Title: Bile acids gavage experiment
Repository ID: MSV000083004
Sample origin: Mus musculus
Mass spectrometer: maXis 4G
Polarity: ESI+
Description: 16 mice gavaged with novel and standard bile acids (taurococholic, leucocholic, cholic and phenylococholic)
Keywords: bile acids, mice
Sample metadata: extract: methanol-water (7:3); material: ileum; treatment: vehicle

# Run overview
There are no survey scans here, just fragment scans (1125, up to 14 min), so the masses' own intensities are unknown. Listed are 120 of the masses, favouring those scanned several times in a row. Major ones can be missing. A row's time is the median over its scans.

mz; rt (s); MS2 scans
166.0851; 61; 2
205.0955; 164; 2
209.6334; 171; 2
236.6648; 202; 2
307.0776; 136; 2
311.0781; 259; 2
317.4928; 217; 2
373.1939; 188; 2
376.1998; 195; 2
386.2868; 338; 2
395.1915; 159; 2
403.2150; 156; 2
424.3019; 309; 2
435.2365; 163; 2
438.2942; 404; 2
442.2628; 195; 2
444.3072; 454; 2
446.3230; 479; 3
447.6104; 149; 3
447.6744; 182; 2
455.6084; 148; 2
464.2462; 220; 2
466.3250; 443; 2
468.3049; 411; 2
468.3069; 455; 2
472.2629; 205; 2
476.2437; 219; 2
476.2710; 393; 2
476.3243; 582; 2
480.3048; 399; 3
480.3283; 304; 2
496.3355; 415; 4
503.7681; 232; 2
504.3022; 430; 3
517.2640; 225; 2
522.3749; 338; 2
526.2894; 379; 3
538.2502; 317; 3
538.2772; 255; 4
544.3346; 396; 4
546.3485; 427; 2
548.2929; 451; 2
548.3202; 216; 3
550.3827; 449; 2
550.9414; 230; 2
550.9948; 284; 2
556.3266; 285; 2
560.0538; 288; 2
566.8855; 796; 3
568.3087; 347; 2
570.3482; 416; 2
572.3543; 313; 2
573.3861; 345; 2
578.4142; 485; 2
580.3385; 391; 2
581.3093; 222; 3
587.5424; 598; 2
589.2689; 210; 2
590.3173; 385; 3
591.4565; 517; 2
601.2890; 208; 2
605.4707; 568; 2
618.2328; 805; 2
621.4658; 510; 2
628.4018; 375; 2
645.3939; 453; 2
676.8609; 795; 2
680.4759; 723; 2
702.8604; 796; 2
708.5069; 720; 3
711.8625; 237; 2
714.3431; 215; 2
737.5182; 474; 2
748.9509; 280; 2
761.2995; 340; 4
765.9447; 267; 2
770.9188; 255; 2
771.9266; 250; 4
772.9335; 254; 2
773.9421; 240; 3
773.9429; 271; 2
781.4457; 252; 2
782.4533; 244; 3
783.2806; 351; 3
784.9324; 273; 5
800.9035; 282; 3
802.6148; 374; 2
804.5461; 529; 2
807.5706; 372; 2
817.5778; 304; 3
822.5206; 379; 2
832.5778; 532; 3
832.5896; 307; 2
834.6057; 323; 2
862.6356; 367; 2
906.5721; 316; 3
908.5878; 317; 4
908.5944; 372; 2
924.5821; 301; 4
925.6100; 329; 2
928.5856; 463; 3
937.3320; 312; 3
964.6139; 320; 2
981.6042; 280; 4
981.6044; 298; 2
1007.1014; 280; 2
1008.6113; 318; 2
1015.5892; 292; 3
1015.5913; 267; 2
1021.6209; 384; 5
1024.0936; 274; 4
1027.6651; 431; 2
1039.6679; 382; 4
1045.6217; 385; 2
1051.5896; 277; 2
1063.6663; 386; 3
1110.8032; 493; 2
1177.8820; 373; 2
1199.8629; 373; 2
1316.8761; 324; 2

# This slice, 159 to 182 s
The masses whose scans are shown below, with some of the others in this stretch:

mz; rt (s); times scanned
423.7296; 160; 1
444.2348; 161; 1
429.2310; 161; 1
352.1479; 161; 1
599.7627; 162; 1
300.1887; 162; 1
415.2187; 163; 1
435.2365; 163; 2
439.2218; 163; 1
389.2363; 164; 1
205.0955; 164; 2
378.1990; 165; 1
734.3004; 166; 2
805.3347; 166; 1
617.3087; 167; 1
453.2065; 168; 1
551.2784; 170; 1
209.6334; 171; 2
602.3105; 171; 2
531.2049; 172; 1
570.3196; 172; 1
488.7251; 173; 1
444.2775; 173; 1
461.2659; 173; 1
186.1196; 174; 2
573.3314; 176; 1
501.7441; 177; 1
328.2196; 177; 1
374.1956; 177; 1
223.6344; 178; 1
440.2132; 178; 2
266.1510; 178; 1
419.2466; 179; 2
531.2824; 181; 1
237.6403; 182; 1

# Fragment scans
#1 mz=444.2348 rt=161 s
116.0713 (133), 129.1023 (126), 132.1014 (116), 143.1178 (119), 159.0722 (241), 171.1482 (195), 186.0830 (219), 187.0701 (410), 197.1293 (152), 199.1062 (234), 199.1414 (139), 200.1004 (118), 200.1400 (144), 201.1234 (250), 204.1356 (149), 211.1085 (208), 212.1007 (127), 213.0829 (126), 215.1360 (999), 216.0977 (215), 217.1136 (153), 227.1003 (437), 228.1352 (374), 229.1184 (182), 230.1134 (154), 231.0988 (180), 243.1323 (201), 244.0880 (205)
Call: By mass alone: 143.1178 C7H15N2O+, 129.1023 C6H13N2O+.

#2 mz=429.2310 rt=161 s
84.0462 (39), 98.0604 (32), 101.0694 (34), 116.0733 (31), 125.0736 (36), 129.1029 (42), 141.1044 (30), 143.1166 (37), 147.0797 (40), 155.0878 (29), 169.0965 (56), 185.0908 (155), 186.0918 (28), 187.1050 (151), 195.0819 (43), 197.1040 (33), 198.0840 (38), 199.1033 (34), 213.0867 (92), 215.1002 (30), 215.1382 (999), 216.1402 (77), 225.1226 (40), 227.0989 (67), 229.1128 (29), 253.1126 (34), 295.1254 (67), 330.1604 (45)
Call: Likely formula C19H32N4O7 ([M+H]+, ion C19H33N4O7+). Confidence 0.92.
Peaks: 295.1254: C9H19N4O7+; 227.0989: C5H15N4O6+; 215.1382: C10H19N2O3+; 213.0867: C9H13N2O4+; 185.0908: C8H13N2O3+; 169.0965: C8H13N2O2+; 147.0797: C10H11O+; 129.1029: C6H13N2O+
Chance of each structure for C19H32N4O7 [M+H]+: CC(C)C(N)C(=O)NC(CC(=O)O)C(=O)N1CCCC1C(=O)NC(C(=O)O)C(C)C (in silico) 14%; CC(C)C(NC(=O)C1CCCN1C(=O)C(NC(=O)C(N)CC(=O)O)C(C)C)C(=O)O (in silico) 3%; not listed 83%

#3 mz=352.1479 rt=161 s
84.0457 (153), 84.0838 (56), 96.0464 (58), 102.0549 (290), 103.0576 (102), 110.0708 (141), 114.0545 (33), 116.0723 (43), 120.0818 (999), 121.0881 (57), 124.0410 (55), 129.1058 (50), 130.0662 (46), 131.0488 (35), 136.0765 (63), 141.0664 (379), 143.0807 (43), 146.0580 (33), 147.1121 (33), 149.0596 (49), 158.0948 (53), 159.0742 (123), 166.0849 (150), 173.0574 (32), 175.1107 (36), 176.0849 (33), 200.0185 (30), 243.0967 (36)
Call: Ion formula C16H22N3O6+; adduct and structure open.

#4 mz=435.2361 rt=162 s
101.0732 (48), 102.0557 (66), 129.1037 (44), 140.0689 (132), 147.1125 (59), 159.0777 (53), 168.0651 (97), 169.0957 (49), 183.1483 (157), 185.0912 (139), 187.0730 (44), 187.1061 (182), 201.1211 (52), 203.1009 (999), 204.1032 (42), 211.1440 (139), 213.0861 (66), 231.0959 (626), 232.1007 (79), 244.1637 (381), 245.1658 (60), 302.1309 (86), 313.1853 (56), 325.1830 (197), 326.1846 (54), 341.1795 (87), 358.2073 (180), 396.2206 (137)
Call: Reads as magnesium adduct ion (MgC15H38N3O8Na+). Confidence 0.59.

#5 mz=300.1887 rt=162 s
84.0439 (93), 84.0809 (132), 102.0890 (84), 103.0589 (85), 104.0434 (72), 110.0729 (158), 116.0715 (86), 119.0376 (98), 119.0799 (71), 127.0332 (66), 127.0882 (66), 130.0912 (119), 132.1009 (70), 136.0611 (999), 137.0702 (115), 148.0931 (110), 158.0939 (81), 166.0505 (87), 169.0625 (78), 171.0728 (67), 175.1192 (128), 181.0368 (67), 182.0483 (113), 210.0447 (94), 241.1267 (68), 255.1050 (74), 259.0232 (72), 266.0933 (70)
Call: By mass alone: 84.0809 C5H10N+, 84.0439 C4H6NO+.

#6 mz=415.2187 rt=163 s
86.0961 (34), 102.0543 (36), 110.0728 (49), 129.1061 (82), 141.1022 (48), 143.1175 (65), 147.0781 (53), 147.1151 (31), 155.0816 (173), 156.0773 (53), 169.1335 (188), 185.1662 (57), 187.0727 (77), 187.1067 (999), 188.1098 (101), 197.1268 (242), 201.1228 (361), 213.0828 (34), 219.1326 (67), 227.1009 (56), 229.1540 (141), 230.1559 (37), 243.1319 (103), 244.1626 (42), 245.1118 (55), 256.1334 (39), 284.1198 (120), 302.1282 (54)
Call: By mass alone: 169.1335 C9H17N2O+, 155.0816 C7H11N2O2+, 143.1175 C7H15N2O+.

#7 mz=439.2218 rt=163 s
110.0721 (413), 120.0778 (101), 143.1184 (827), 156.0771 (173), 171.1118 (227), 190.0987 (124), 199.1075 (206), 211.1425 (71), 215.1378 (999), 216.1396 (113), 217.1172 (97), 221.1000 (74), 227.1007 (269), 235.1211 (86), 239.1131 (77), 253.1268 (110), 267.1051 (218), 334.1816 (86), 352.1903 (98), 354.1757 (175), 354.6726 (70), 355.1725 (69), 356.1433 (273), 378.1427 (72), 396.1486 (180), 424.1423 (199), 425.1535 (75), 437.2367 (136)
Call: By mass alone: 143.1184 C7H15N2O+.

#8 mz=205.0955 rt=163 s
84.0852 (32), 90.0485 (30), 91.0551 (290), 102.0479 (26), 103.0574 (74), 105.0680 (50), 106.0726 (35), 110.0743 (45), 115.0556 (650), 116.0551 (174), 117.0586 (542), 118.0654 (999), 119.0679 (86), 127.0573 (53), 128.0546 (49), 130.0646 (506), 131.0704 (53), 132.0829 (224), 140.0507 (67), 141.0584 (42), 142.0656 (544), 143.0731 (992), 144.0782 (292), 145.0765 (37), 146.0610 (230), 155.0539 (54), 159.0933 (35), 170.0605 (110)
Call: Likely formula C11H12N2O2 ([M+H]+, ion C11H13N2O2+). A better scan would help confirm this. Confidence 0.80.
Peaks: 170.0605: C11H8NO+ (loss of H2O + NH3); 143.0731: C10H9N+•; 142.0656: C10H8N+ (loss of CH5NO2); 130.0646: C9H8N+ (loss of C2H5NO2); 118.0654: C8H8N+ (loss of C3H5NO2)
Chance of each structure for C11H12N2O2 [M+H]+: Tryptophan, NC(Cc1c[nH]c2ccccc12)C(=O)O 13%; not listed 87%

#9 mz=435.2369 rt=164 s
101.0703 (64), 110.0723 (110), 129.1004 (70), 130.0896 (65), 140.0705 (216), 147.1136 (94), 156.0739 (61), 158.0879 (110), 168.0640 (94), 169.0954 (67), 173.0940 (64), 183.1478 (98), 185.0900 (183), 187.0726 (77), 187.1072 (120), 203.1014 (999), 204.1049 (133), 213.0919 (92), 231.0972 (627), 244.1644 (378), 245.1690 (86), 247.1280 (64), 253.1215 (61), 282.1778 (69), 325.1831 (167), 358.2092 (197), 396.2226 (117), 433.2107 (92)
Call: Reads as magnesium adduct ion (MgC15H38N3O8Na+). Confidence 0.59.

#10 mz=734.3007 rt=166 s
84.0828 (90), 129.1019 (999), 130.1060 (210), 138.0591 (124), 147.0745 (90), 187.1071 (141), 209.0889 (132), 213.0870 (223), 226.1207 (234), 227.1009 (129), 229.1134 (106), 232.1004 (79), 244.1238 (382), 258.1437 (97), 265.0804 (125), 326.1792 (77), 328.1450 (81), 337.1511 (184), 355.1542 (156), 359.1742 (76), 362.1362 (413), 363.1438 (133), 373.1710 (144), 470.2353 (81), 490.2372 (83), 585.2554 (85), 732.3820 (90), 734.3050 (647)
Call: Likely formula C29H47N7O13S ([M+H]+, ion C29H48N7O13S+). A better scan would help confirm this. Confidence 0.86.
Peaks: 734.3050: C29H48N7O13S+ precursor; 337.1511: C15H21N4O5+; 258.1437: C11H20N3O4+; 229.1134: C5H17N4O6+; 227.1009: C8H13N5O3+•; 187.1071: C8H15N2O3+; 138.0591: C4H12NO2S+; 129.1019: C6H13N2O+

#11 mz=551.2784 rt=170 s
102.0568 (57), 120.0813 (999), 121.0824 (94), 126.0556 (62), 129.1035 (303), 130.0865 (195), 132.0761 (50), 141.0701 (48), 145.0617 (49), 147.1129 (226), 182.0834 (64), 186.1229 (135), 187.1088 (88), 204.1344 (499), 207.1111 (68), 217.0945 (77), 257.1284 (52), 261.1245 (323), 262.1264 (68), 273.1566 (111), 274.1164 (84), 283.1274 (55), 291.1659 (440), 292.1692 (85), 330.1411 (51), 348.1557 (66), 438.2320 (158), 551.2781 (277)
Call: Likely formula C25H38N6O8 ([M+H]+, ion C25H39N6O8+). Confidence 0.96. Likely class: Polypeptides.
Peaks: 551.2781: C25H39N6O8+ precursor; 438.2320: C20H32N5O6+; 348.1557: C17H22N3O5+; 330.1411: C12H20N5O6+; 291.1659: C11H23N4O5+; 283.1274: C13H19N2O5+; 261.1245: C17H15N3+•; 257.1284: C15H17N2O2+; 204.1344: C8H18N3O3+; 186.1229: C8H16N3O2+; 147.1129: C6H15N2O2+; 141.0701: C11H9+; 132.0761: C4H10N3O2+; 130.0865: C6H12NO2+; 126.0556: C6H8NO2+; 120.0813: C8H10N+
Chance of each structure for C25H38N6O8 [M+H]+: CC(=O)NC(C)C(=O)NC(Cc1ccccc1)C(=O)NC(CO)C(=O)NCC(=O)NC(CCCCN)C(=O)O (in silico) 23%; not listed 77%

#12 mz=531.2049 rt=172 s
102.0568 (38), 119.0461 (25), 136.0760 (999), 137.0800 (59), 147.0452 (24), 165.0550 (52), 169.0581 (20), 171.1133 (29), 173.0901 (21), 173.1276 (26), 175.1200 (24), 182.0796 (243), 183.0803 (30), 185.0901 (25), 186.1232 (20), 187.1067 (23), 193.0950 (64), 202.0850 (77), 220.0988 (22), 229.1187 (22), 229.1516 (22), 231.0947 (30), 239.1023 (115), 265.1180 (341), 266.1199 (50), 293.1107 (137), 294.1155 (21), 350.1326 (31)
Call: Likely formula C25H30N4O9 ([M+H]+, ion C25H31N4O9+). Confidence 0.98.
Peaks: 265.1180: C13H17N2O4+; 239.1023: C11H15N2O4+; 182.0796: C7H10N4O2+•; 165.0550: C9H9O3+; 136.0760: C8H10NO+
Chance of each structure for C25H30N4O9 [M+H]+: NC(Cc1ccc(O)cc1)C(=O)NC(CCC(=O)O)C(=O)NCC(=O)NC(Cc1ccc(O)cc1)C(=O)O (in silico) 21%; not listed 79%

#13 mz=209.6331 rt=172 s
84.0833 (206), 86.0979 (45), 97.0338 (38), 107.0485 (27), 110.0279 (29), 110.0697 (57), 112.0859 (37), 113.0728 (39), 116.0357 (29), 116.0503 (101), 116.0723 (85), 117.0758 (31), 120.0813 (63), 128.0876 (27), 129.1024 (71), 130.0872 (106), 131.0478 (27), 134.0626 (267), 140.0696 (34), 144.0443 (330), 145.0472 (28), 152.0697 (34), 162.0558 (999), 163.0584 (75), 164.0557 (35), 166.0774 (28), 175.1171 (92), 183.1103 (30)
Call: Unknown.

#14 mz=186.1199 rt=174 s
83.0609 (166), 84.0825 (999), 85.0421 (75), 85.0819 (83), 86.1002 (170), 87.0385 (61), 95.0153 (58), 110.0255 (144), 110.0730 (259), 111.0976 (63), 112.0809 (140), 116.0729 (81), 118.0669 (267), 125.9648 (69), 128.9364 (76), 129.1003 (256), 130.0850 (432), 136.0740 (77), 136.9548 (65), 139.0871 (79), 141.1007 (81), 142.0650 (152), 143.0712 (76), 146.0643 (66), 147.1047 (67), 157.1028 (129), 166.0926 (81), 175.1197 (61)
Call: Unknown.

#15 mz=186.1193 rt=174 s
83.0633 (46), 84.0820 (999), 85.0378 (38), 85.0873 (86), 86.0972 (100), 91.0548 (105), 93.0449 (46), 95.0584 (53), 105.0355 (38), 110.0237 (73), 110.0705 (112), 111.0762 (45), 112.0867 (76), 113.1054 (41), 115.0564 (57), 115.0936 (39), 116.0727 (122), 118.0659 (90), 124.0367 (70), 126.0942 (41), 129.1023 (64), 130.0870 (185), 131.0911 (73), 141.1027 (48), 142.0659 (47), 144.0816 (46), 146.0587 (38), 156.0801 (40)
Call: Unknown.

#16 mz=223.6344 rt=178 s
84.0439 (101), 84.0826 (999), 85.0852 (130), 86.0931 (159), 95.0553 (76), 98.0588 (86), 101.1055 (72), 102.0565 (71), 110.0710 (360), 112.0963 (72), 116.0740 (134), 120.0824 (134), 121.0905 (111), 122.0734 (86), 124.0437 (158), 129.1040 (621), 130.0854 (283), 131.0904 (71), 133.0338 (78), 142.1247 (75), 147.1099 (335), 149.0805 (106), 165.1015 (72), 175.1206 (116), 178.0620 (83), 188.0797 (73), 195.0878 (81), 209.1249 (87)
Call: No annotation.

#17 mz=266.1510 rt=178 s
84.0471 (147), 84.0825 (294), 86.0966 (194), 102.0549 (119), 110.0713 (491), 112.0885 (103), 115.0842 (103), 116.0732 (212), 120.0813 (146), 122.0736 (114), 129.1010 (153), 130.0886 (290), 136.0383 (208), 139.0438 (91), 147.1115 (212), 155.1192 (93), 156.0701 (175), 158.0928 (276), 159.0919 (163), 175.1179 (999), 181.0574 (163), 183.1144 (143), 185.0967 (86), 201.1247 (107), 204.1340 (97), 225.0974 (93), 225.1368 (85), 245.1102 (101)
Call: By mass alone: 159.0919 C10H11N2+, 120.0813 C8H10N+, 110.0713 C5H8N3+, 102.0549 C4H8NO2+, 86.0966 C5H12N+.

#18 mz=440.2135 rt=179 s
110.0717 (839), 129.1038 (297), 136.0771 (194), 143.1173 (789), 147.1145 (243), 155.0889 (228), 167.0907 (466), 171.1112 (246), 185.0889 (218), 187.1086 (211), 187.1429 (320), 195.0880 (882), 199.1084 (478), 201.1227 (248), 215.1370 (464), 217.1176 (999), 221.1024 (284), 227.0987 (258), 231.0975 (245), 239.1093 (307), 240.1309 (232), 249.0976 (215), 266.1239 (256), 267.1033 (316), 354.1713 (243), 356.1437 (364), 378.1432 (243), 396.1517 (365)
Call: No confident match or formula.

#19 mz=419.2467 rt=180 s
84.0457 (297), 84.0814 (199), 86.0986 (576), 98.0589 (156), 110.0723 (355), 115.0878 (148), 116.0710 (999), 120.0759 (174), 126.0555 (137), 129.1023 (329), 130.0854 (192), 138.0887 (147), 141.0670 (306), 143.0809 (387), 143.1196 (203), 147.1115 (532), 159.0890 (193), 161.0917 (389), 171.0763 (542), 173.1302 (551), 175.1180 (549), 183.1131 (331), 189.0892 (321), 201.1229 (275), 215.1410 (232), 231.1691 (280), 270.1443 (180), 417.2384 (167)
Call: [M+H]+ of C18H34N4O7; a weak lead is CC(C)CC(NC(=O)C(NC(=O)C(NC(=O)C(N)CO)C(C)O)C(C)C)C(=O)O or something close to it. A better scan would help confirm this. Confidence 0.50.
Peaks: 270.1443: C12H20N3O4+; 231.1691: C11H23N2O3+; 215.1410: C13H17N3+•; 201.1229: C9H17N2O3+; 189.0892: C10H11N3O+•; 183.1131: C9H15N2O2+; 175.1180: C6H15N4O2+; 171.0763: C7H11N2O3+; 161.0917: C6H13N2O3+; 143.0809: C6H11N2O2+; 130.0854: C6H12NO2+; 129.1023: C6H13N2O+; 126.0555: C6H8NO2+; 120.0759: C3H10N3O2+; 116.0710: C5H10NO2+; 84.0814: C5H10N+
Chance of each structure for C18H34N4O7 [M+H]+: CC(C)CC(NC(=O)C(NC(=O)C(NC(=O)C(N)CO)C(C)O)C(C)C)C(=O)O 18%; CCC(C)C(NC(=O)C(NC(=O)C(NC(=O)C(N)CO)C(C)O)C(C)C)C(=O)O (in silico) 3%; not listed 79%

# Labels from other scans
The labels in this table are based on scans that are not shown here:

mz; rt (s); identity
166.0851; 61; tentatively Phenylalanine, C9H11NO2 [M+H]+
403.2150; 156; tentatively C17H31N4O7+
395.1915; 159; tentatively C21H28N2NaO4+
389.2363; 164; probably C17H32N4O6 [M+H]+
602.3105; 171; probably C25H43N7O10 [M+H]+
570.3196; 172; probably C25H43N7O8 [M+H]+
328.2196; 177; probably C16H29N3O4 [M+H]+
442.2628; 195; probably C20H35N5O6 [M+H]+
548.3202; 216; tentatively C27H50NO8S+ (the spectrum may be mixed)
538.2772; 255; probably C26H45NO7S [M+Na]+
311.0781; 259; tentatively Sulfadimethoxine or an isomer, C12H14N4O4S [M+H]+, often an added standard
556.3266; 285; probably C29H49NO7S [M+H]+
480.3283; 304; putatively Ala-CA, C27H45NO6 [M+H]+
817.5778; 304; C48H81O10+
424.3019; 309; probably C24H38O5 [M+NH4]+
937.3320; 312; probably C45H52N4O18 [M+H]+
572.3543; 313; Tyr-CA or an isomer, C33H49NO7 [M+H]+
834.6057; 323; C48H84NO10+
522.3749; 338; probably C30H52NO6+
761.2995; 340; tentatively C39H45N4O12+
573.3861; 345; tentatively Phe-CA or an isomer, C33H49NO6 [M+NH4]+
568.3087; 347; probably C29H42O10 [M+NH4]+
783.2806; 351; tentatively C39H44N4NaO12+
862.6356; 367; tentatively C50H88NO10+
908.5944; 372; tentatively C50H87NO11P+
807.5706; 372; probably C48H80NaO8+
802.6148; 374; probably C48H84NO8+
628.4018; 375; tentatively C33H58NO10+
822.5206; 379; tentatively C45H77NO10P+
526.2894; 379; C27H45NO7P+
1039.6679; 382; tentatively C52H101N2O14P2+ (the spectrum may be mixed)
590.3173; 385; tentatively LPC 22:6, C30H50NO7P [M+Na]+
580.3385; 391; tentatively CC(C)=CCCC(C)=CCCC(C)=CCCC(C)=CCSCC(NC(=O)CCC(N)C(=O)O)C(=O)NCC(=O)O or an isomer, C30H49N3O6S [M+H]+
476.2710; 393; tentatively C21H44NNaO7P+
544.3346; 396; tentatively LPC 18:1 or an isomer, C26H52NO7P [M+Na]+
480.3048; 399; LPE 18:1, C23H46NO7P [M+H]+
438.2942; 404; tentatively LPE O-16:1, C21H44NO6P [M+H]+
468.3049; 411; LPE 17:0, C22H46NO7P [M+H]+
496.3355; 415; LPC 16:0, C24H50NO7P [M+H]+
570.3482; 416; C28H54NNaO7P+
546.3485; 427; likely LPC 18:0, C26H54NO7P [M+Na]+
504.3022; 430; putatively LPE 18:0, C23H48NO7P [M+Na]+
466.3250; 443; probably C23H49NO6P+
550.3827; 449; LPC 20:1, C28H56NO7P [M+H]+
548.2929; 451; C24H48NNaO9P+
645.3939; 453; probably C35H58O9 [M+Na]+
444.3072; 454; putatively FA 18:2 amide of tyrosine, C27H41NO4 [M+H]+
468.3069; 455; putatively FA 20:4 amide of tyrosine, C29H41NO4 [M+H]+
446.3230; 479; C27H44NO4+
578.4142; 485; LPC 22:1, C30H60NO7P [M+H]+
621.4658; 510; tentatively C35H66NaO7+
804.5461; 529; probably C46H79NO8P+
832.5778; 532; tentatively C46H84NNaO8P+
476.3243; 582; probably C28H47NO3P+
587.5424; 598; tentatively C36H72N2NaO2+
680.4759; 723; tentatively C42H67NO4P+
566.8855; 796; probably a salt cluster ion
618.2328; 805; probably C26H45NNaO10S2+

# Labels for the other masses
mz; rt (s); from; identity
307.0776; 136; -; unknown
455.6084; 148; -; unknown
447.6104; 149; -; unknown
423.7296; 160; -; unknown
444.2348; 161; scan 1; unknown
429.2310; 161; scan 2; probably C19H32N4O7 [M+H]+
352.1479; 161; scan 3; probably C16H22N3O6+
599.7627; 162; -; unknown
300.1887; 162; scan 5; unknown
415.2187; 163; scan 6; unknown
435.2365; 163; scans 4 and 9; probably a magnesium adduct ion
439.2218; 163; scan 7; unknown
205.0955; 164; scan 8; probably C11H12N2O2 [M+H]+
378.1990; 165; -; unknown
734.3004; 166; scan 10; probably C29H47N7O13S [M+H]+
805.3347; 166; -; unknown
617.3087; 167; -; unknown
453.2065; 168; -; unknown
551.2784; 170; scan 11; probably C25H38N6O8 [M+H]+
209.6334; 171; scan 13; unknown
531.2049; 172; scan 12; probably C25H30N4O9 [M+H]+
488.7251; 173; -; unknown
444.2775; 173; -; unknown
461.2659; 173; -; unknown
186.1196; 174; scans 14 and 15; unknown
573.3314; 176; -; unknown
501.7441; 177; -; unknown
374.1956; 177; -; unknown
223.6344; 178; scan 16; unknown
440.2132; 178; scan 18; unknown
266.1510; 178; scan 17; unknown
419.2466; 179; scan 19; tentatively CC(C)CC(NC(=O)C(NC(=O)C(NC(=O)C(N)CO)C(C)O)C(C)C)C(=O)O or an isomer, C18H34N4O7 [M+H]+
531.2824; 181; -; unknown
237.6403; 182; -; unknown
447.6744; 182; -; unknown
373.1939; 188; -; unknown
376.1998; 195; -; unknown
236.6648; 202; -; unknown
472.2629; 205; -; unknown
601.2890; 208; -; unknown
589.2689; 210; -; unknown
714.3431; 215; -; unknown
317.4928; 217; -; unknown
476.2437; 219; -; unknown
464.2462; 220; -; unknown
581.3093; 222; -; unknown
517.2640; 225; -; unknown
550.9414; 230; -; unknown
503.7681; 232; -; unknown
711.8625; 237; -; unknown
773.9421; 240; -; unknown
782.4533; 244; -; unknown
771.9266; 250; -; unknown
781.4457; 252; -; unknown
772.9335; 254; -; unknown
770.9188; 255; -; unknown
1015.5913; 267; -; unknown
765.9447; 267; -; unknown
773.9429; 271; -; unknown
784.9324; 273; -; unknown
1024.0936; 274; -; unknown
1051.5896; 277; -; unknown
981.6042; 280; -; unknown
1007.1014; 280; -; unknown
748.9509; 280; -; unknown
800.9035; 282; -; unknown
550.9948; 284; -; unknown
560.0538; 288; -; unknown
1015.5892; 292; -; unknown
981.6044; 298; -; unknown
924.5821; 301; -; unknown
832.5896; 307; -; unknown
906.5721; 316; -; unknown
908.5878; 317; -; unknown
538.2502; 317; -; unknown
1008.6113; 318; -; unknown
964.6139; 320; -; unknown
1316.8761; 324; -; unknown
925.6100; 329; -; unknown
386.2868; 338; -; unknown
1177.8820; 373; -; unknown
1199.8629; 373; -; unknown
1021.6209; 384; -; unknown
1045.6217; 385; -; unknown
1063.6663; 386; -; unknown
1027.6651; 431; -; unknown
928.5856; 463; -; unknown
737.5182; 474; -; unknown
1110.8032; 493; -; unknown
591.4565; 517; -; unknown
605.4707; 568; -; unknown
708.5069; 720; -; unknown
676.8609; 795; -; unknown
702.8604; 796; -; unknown